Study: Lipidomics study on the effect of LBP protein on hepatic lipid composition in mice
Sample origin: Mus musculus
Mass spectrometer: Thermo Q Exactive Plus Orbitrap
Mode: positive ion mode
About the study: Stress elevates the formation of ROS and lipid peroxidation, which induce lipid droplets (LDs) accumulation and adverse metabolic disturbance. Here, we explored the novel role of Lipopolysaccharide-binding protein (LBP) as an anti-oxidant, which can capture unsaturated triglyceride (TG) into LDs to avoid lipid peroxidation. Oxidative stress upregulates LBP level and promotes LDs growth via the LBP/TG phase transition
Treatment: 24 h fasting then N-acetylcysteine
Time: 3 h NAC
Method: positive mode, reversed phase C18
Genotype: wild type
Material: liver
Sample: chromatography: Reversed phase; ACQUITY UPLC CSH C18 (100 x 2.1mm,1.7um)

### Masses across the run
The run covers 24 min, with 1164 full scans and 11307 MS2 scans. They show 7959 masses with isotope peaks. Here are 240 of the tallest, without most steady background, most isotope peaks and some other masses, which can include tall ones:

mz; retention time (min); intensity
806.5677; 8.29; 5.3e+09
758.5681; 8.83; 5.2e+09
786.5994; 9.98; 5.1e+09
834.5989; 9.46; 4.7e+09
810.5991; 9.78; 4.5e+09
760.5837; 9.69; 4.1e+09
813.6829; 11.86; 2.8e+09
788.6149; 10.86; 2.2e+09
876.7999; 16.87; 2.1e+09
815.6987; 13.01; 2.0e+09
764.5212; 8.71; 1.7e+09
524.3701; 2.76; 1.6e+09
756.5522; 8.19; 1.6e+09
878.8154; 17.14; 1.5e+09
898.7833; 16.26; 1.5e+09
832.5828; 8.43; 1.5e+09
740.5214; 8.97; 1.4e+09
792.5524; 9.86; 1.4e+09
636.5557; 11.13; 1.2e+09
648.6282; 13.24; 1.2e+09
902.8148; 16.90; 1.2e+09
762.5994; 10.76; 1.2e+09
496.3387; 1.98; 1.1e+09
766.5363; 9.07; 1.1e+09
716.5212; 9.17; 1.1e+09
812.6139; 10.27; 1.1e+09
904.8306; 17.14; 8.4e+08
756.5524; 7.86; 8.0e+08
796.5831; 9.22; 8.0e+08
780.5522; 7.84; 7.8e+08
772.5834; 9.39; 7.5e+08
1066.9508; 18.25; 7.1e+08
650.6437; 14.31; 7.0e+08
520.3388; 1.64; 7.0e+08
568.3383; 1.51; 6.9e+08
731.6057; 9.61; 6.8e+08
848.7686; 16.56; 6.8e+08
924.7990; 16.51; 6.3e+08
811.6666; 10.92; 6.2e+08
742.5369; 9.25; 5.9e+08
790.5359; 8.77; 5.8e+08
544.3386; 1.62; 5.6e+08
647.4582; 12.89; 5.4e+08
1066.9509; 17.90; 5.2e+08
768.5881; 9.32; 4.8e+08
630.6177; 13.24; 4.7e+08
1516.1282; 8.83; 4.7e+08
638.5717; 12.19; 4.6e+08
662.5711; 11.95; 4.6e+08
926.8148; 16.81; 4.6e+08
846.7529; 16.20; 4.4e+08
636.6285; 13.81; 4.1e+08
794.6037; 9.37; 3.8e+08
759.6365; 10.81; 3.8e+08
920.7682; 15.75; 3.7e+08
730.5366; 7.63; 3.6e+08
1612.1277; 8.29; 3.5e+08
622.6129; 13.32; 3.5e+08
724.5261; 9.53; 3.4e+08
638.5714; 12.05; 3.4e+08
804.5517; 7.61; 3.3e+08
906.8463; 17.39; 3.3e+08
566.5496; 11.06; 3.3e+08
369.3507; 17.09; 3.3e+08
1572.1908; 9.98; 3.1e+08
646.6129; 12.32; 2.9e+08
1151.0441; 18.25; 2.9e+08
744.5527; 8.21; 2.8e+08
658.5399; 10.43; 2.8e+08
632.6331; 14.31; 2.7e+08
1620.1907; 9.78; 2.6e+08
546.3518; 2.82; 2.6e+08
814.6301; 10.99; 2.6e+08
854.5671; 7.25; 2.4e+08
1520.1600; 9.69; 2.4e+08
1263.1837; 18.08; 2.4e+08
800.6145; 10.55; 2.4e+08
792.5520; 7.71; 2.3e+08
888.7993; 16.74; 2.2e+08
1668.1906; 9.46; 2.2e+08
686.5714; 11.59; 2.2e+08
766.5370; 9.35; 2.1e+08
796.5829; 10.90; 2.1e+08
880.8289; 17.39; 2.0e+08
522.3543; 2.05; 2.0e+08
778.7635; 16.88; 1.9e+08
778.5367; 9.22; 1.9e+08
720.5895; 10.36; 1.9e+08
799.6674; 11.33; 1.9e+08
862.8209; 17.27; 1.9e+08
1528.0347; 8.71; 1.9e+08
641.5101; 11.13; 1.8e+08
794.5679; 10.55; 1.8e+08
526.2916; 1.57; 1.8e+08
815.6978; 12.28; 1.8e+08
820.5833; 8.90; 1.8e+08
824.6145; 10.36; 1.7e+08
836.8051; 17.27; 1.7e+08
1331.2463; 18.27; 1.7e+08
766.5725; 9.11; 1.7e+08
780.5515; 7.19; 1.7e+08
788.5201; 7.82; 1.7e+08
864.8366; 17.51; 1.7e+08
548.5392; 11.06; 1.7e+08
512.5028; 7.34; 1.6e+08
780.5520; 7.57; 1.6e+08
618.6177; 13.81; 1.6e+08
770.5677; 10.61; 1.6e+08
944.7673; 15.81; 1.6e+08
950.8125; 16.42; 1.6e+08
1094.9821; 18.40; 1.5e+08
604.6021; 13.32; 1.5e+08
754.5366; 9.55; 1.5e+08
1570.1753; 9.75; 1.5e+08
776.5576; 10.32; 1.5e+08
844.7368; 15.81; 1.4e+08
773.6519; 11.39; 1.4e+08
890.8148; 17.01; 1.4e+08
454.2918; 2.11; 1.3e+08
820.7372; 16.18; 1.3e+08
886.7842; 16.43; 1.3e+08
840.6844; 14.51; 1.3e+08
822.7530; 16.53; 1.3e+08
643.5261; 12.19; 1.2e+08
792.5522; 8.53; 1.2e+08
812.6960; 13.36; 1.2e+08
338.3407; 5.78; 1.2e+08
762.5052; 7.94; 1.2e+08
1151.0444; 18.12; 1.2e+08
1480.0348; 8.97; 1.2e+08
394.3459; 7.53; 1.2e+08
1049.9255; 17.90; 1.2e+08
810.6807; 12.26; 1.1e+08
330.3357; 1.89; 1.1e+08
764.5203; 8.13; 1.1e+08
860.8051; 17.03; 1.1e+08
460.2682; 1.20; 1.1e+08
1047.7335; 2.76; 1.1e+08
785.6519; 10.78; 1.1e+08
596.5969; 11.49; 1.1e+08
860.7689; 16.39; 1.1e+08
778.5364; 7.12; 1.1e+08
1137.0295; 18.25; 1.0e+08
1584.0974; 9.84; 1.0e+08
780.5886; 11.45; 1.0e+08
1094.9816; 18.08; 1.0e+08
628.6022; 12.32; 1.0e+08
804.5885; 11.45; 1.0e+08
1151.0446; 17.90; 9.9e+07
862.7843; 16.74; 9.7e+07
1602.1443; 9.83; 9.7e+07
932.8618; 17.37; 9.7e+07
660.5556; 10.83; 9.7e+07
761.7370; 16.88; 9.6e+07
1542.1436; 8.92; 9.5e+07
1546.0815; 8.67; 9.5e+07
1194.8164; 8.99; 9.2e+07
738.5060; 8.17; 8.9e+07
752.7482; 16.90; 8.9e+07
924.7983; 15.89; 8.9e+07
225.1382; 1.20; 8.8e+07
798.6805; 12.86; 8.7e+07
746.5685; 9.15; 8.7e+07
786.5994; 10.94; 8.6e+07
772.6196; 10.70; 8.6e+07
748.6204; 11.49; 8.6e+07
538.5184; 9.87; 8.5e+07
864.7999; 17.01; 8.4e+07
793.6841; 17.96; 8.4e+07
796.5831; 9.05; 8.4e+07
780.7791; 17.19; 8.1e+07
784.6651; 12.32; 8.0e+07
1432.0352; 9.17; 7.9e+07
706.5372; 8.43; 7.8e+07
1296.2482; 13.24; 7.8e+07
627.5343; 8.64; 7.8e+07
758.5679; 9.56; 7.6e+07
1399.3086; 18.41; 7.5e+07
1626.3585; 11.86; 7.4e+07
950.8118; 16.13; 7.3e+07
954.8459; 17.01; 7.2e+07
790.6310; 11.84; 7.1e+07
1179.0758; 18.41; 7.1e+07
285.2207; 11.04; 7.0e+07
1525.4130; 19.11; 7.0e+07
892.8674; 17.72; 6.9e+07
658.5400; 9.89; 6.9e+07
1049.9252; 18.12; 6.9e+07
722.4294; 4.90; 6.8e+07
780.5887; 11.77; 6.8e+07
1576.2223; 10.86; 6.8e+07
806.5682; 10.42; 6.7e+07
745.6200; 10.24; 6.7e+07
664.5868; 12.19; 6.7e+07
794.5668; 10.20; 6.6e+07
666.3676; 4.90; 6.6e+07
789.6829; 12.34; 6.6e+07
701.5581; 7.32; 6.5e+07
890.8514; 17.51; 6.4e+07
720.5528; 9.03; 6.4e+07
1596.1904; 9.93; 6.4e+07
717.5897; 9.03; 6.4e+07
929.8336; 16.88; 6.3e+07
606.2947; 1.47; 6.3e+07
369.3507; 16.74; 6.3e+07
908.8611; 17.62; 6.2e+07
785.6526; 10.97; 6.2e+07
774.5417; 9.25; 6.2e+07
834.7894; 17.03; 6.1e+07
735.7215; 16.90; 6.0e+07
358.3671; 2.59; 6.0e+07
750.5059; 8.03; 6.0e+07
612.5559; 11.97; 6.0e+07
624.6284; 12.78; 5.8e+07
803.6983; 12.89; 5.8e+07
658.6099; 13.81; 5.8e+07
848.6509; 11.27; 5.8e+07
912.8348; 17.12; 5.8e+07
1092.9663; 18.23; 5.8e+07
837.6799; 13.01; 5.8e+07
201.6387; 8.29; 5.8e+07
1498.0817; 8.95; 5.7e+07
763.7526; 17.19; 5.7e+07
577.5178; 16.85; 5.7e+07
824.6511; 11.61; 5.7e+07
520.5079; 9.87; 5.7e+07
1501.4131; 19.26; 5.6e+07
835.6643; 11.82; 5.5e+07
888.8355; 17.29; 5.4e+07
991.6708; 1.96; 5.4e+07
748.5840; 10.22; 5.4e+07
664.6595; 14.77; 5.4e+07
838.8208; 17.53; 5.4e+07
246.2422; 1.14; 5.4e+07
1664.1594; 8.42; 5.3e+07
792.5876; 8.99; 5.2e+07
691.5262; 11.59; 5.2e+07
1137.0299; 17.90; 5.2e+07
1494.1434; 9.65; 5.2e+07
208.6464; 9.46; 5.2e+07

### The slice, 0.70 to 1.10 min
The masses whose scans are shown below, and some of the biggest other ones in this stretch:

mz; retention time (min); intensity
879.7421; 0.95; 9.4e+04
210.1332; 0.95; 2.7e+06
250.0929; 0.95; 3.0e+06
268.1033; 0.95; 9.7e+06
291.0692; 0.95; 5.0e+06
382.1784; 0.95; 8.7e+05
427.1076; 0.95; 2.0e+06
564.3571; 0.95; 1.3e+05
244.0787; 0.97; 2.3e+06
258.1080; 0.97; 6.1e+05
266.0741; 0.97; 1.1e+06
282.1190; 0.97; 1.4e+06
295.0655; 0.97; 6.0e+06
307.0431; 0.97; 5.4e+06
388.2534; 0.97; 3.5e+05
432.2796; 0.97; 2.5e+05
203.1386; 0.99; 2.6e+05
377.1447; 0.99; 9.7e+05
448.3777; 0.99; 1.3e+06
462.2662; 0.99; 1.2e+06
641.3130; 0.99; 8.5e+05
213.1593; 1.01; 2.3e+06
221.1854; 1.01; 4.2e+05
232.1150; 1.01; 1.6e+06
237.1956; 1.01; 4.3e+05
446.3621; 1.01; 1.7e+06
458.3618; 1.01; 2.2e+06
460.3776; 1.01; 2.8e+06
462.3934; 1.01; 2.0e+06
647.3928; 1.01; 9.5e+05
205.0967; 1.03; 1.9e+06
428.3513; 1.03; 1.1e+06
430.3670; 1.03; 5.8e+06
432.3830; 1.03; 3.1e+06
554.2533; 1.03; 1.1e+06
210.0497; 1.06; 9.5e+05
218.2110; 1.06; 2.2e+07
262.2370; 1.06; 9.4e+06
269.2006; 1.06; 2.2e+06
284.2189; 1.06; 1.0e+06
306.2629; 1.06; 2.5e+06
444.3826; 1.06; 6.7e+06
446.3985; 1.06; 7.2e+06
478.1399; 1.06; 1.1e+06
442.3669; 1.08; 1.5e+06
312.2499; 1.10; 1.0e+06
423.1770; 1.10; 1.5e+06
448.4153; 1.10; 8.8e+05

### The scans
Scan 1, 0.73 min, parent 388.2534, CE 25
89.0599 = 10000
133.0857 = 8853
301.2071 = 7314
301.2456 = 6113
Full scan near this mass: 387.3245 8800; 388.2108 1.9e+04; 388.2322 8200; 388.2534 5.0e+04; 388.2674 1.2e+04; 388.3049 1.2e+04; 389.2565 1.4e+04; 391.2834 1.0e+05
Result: [M+NH4]+ of C16H34O9, probably Octaethylene glycol, OCCOCCOCCOCCOCCOCCOCCOCCO. The spectrum may be mixed.
Chance of each structure for C16H34O9 [M+NH4]+:
Octaethylene glycol, OCCOCCOCCOCCOCCOCCOCCOCCO: 0.89
not listed: 0.11
Fragment ions:
89.0599 C4H9O2+ (*CCOCCO)
133.0857 C6H13O3+ (*CCOCCOCCO)

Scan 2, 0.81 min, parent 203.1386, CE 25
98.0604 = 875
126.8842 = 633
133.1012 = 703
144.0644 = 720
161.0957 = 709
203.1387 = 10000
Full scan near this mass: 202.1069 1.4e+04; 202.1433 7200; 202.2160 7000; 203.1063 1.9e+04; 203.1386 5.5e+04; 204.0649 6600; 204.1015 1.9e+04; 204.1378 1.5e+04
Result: Tentative composition C9H19N2O3+.

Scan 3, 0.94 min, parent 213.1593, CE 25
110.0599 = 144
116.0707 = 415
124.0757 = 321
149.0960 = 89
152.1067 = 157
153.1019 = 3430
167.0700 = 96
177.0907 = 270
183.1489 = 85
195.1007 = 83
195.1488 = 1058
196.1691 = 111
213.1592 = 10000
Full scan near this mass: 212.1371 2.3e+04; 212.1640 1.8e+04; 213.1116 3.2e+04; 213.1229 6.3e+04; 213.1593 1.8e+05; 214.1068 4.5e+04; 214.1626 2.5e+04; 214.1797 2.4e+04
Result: Ion formula C11H21N2O2+; adduct and structure open.
Fragment ions:
110.0599 C6H8NO+
116.0707 C5H10NO2+ (loss of C6H11N)
124.0757 C7H10NO+ (loss of C4H11NO)
152.1067 C9H14NO+ (loss of C2H7NO)
153.1019 C8H13N2O+ (loss of C3H8O)
195.1488 C11H19N2O+ (loss of H2O)
213.1592 precursor

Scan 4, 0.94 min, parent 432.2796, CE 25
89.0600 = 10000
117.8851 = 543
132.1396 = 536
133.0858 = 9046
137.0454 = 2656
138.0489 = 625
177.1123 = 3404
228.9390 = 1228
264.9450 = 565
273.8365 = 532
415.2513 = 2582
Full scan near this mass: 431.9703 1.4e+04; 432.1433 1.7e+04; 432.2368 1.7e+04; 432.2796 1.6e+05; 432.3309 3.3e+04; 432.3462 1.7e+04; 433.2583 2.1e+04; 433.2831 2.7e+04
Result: [M+NH4]+ of C18H38O10: Nonaethylene glycol, OCCOCCOCCOCCOCCOCCOCCOCCOCCO, or an isomer much like it. Class: Organooxygen compounds.
Chance of each structure for C18H38O10 [M+NH4]+:
Nonaethylene glycol, OCCOCCOCCOCCOCCOCCOCCOCCOCCO: 0.47
not listed: 0.53
Fragment ions:
89.0600 C4H9O2+
133.0858 C6H13O3+
137.0454 C4H9O5+
177.1123 C8H17O4+

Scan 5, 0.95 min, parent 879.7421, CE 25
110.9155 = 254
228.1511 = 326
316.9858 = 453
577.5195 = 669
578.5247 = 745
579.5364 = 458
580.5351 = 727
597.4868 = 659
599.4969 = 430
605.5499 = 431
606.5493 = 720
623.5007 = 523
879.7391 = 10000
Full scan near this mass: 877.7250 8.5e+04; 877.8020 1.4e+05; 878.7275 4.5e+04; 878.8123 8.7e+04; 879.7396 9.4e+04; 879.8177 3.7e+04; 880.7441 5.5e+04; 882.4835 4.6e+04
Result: Ion C55H100NaO6+, likely [M+Na]+ of C55H100O6; structure open. Class: Glycerolipids. A better scan would help confirm this.
Fragment ions:
228.1511 C16H20O+•
579.5364 C37H71O4+
623.5007 C39H68NaO4+
879.7391 precursor

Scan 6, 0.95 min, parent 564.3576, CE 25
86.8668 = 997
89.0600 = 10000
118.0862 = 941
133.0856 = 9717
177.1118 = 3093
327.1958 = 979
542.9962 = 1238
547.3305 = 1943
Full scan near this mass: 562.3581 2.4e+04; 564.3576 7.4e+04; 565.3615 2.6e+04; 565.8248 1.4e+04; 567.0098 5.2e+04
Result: dodecaethylene glycol, OCCOCCOCCOCCOCCOCCOCCOCCOCCOCCOCCOCCO; C24H50O13, [M+NH4]+. No standard was run. Class: Organooxygen compounds.
Chance of each structure for C24H50O13 [M+NH4]+:
dodecaethylene glycol, OCCOCCOCCOCCOCCOCCOCCOCCOCCOCCOCCOCCO: 0.95
not listed: 0.05
Fragment ions:
89.0600 C4H9O2+ (*CCOCCO)
133.0856 C6H13O3+ (*CCOCCOCCO)
177.1118 C8H17O4+ (*CCOCCOCCOCCO)

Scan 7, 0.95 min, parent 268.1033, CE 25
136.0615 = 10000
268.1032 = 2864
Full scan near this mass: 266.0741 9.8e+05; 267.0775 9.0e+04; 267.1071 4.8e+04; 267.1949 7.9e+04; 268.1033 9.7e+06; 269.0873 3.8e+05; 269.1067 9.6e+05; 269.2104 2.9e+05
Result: Ion formula C10H14N5O4+; adduct and structure open.
Chance of each structure for C10H13N5O4 [M+H]+:
Adenosine, Nc1ncnc2c1ncn2C1OC(CO)C(O)C1O: 0.27
2-(hydroxymethyl)-5-(2-imino-1H-purin-9-yl)oxolane-3,4-diol, N=c1nc2c(c[nH]1)ncn2C1OC(CO)C(O)C1O: 0.04
not listed: 0.69
Fragment ions:
136.0615 C5H6N5+
268.1032 precursor

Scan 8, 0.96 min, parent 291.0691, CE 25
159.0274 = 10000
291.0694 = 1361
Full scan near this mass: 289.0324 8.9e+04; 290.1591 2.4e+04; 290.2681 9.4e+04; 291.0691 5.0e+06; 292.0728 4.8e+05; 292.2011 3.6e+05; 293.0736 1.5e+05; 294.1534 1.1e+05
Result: [M+Na]+ of C10H12N4O5, probably Inosine, O=c1nc[nH]c2c1ncn2C1OC(CO)C(O)C1O. Class: Purine nucleosides. This ion alone may not settle the call.

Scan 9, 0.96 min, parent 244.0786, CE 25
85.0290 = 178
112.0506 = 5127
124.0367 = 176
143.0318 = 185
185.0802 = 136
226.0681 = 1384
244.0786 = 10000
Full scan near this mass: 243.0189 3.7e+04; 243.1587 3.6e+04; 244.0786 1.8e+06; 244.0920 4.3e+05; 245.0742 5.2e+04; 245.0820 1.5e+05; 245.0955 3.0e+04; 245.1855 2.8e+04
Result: Ion C8H15NNaO6+, likely [M+Na]+ of C8H15NO6; structure open.
Chance of each structure for C8H15NO6 [M+Na]+:
N-Acetyl-D-Mannosamine, CC(=O)NC(C=O)C(O)C(O)C(O)CO: 0.23
N-acetylglucosamine, CC(=O)NC1C(O)OC(CO)C(O)C1O: 0.11
O=CCNC1C(O)OC(CO)C(O)C1O: 0.03
not listed: 0.63
Fragment ions:
226.0681 C8H13NNaO5+ (loss of H2O)
244.0786 precursor

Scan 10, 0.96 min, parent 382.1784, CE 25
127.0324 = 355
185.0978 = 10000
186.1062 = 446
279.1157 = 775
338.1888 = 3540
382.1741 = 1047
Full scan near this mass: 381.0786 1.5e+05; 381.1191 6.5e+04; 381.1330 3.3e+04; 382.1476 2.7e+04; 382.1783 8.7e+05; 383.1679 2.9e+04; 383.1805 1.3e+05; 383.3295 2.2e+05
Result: Neutral losses: CO2 to 338.1888. Tentative formulas, best first: C18H28N3O4S+, score 0.64. The first would be C18H27N3O4S as [M+H]+. If C18H28N3O4S+: assigned ions: 338.1888 C17H28N3O2S+, 279.1157 C14H19N2O2S+, 186.1062 C8H16N3S+.

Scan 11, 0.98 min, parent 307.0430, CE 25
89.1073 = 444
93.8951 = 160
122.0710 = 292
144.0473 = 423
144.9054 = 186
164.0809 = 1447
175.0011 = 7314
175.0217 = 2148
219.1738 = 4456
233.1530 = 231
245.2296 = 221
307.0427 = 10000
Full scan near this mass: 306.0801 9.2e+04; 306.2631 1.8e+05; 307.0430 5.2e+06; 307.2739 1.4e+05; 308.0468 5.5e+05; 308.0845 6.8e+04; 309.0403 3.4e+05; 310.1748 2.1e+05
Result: Comes out with scan 8, and together they fit one molecule, C10H12N4O5, as [M+Na]+ there and [M+K]+ here. Going by this scan only: Neutral losses: C5H8O4 to 175.0011. Fragments with one fitting formula: 89.1073 C4H13N2+.

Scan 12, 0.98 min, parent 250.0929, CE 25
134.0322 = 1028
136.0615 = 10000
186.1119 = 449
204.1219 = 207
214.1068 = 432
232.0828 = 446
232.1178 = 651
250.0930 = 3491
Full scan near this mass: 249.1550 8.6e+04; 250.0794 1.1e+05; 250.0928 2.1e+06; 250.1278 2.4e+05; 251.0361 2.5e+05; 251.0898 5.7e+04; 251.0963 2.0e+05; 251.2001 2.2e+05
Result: Ion C10H12N5O3+, likely [M+H]+ of C10H11N5O3; structure open.
Chance of each structure:
Adenosine, Nc1ncnc2c1ncn2C1OC(CO)C(O)C1O as [M+H-H2O]+: 0.17
Nc1ncnc2c1ncn2C1OC(CO)=CC1O as [M+H]+: 0.08
not listed: 0.75
Fragment ions:
136.0615 C5H6N5+
232.0828 C10H10N5O2+ (loss of H2O)
250.0930 precursor

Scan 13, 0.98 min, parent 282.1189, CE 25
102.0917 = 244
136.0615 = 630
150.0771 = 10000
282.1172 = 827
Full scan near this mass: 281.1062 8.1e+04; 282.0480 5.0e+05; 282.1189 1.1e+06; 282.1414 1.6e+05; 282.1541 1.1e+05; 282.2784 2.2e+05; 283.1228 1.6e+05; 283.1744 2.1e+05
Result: Ion formula C11H16N5O4+; adduct and structure open.
Fragment ions:
136.0615 C5H6N5+
150.0771 C6H8N5+
282.1172 precursor

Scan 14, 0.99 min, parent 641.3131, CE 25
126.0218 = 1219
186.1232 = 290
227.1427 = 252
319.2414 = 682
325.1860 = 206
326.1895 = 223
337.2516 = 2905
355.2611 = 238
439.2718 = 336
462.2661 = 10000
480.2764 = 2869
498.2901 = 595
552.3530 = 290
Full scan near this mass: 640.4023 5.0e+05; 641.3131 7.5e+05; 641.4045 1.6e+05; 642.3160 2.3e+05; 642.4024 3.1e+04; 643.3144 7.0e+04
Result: Tentative composition C28H53N2O10S2+.
Chance of each structure for C28H49NO10S2 [M+NH4]+:
CC(CCC(=O)NCCS(=O)(=O)O)C1CCC2C3C(O)CC4CC(OS(=O)(=O)CCO)CCC4(C)C3CC(O)C12C (in silico): 0.15
not listed: 0.85
Fragment ions:
126.0218 C2H8NO3S+
337.2516 C16H37N2O3S+
498.2901 C26H44NO6S+

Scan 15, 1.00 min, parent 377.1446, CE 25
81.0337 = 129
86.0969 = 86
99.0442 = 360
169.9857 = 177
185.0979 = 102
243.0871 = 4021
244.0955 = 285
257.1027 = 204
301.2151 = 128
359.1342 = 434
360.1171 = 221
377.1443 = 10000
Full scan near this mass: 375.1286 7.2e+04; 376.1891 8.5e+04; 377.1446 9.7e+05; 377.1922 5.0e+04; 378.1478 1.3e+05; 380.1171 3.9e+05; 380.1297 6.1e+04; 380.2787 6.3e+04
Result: [M+H]+ of C17H20N4O6, probably Riboflavin, Cc1cc2nc3c(=O)[nH]c(=O)nc-3n(CC(O)C(O)C(O)CO)c2cc1C. Class: Pteridines and derivatives.
Chance of each structure for C17H20N4O6 [M+H]+:
Riboflavin, Cc1cc2nc3c(=O)[nH]c(=O)nc-3n(CC(O)C(O)C(O)CO)c2cc1C: 0.87
not listed: 0.13
Fragment ions:
99.0442 C5H7O2+
359.1342 C17H19N4O5+ (loss of H2O)
377.1443 precursor

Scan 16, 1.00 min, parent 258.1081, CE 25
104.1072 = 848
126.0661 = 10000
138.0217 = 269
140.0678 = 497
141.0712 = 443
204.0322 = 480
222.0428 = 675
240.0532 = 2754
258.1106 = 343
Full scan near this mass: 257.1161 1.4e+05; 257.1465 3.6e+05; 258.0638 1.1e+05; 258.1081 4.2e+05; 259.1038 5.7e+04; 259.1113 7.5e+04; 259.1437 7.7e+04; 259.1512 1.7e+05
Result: Ion C10H16N3O5+, likely [M+H]+ of C10H15N3O5; structure open. Class: Pyrimidine nucleosides.
Chance of each structure for C10H15N3O5 [M+H]+:
5-Methylcytidine, Cc1cn(C2OC(CO)C(O)C2O)c(=O)nc1N: 0.24
N4-methylcytidine, CNc1ccn(C2OC(CO)C(O)C2O)c(=O)n1: 0.06
COc1nc(=N)ccn1C1OC(CO)C(O)C1O: 0.03
not listed: 0.67
Fragment ions:
126.0661 C5H8N3O+
258.1106 precursor

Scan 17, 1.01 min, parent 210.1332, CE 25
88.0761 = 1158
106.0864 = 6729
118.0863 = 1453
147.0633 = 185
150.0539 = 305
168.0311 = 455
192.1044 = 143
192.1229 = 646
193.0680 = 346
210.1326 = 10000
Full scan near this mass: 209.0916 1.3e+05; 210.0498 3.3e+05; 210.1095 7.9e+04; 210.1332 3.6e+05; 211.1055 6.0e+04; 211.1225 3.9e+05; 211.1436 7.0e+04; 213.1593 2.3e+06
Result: [M+H]+ of C8H19NO5; a weak lead is bis-tris, OCCN(CCO)C(CO)(CO)CO or something close to it. Class: Organonitrogen compounds. The spectrum may be mixed.
Chance of each structure for C8H19NO5 [M+H]+:
bis-tris, OCCN(CCO)C(CO)(CO)CO: 0.44
not listed: 0.56
Fragment ions:
88.0761 C4H10NO+
106.0864 C4H12NO2+
118.0863 C5H12NO2+ (loss of C3H8O3)
192.1229 C8H18NO4+ (loss of H2O)
210.1326 precursor

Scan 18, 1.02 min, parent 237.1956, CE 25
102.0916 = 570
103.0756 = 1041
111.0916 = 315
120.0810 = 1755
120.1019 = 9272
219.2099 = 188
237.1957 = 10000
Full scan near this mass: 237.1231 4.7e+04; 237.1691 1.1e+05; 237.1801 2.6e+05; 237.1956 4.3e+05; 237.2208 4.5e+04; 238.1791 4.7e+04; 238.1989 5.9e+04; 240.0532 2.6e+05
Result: Fragments with one fitting formula: 120.0810 C8H10N+, 102.0916 C5H12NO+. The spectrum may be mixed.

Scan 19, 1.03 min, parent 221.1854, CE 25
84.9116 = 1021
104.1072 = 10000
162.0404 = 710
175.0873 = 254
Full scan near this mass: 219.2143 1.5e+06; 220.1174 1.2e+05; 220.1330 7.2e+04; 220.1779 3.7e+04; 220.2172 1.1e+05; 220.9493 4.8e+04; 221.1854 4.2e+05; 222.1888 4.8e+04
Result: Tentative composition C10H25N2O3+. A better scan would help confirm this.
Fragment ions:
104.1072 C5H14NO+

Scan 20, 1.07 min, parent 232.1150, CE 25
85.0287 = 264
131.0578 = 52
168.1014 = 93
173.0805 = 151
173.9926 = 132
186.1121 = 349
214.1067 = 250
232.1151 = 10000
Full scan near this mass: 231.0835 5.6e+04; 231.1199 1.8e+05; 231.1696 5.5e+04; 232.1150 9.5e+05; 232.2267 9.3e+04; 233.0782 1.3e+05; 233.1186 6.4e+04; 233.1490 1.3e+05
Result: Ion formula C8H19NNaO5+; adduct and structure open. This ion alone may not settle the call.

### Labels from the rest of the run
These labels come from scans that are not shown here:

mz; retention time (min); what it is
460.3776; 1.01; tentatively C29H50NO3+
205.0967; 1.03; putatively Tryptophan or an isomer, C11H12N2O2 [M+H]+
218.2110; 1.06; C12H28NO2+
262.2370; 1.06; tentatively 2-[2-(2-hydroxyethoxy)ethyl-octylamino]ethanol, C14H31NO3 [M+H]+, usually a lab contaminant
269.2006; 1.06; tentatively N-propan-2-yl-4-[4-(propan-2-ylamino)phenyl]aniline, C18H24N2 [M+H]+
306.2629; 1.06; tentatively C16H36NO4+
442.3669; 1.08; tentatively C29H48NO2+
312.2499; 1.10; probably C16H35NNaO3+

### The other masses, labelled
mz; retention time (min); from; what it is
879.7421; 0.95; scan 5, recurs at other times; probably C55H100O6 [M+Na]+ (perhaps background, or a peak's tail)
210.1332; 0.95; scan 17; tentatively bis-tris or an isomer, C8H19NO5 [M+H]+ (the spectrum may be mixed), usually a lab contaminant
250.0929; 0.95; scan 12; probably C10H11N5O3 [M+H]+
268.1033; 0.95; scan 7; C10H14N5O4+
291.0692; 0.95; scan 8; likely Inosine, C10H12N4O5 [M+Na]+
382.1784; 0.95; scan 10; unknown
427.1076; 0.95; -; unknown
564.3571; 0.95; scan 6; dodecaethylene glycol, C24H50O13 [M+NH4]+, usually a lab contaminant
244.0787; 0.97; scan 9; probably C8H15NO6 [M+Na]+
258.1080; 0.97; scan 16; probably C10H15N3O5 [M+H]+
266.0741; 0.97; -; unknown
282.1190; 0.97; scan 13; C11H16N5O4+
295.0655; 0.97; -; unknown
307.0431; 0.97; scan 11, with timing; probably [M+K]+ of the molecule that gives 291.0692 (likely Inosine)
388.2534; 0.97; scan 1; likely Octaethylene glycol, C16H34O9 [M+NH4]+ (the spectrum may be mixed), usually a lab contaminant
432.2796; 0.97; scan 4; Nonaethylene glycol or an isomer, C18H38O10 [M+NH4]+, usually a lab contaminant
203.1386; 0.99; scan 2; tentatively C9H19N2O3+
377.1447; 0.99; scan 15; likely Riboflavin, C17H20N4O6 [M+H]+
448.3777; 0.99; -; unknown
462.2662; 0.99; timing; probably an in-source fragment of the molecule that gives 641.3130 (tentatively C28H53N2O10S2+)
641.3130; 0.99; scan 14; tentatively C28H53N2O10S2+
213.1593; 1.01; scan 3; C11H21N2O2+
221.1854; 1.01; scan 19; tentatively C10H25N2O3+
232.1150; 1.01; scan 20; probably C8H19NNaO5+
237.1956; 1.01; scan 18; unknown
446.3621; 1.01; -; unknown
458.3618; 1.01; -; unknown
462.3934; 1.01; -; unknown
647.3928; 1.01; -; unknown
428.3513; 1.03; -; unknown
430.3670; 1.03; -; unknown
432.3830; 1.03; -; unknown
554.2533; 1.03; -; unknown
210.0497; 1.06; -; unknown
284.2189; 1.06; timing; probably [M+Na]+ of the molecule that gives 262.2370 (C14H31NO3), usually a lab contaminant
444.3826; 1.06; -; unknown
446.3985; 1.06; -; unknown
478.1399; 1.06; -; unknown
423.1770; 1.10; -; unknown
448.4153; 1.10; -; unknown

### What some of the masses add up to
- At 0.95 min, 2 masses probably come from one molecule, likely Inosine (C10H12N4O5): 291.0692 [M+Na]+ and 307.0431 [M+K]+.
- At 1.06 min, 2 masses probably come from one molecule, tentatively 2-[2-(2-hydroxyethoxy)ethyl-octylamino]ethanol (C14H31NO3), usually a lab contaminant: 262.2370 [M+H]+ and 284.2189 [M+Na]+.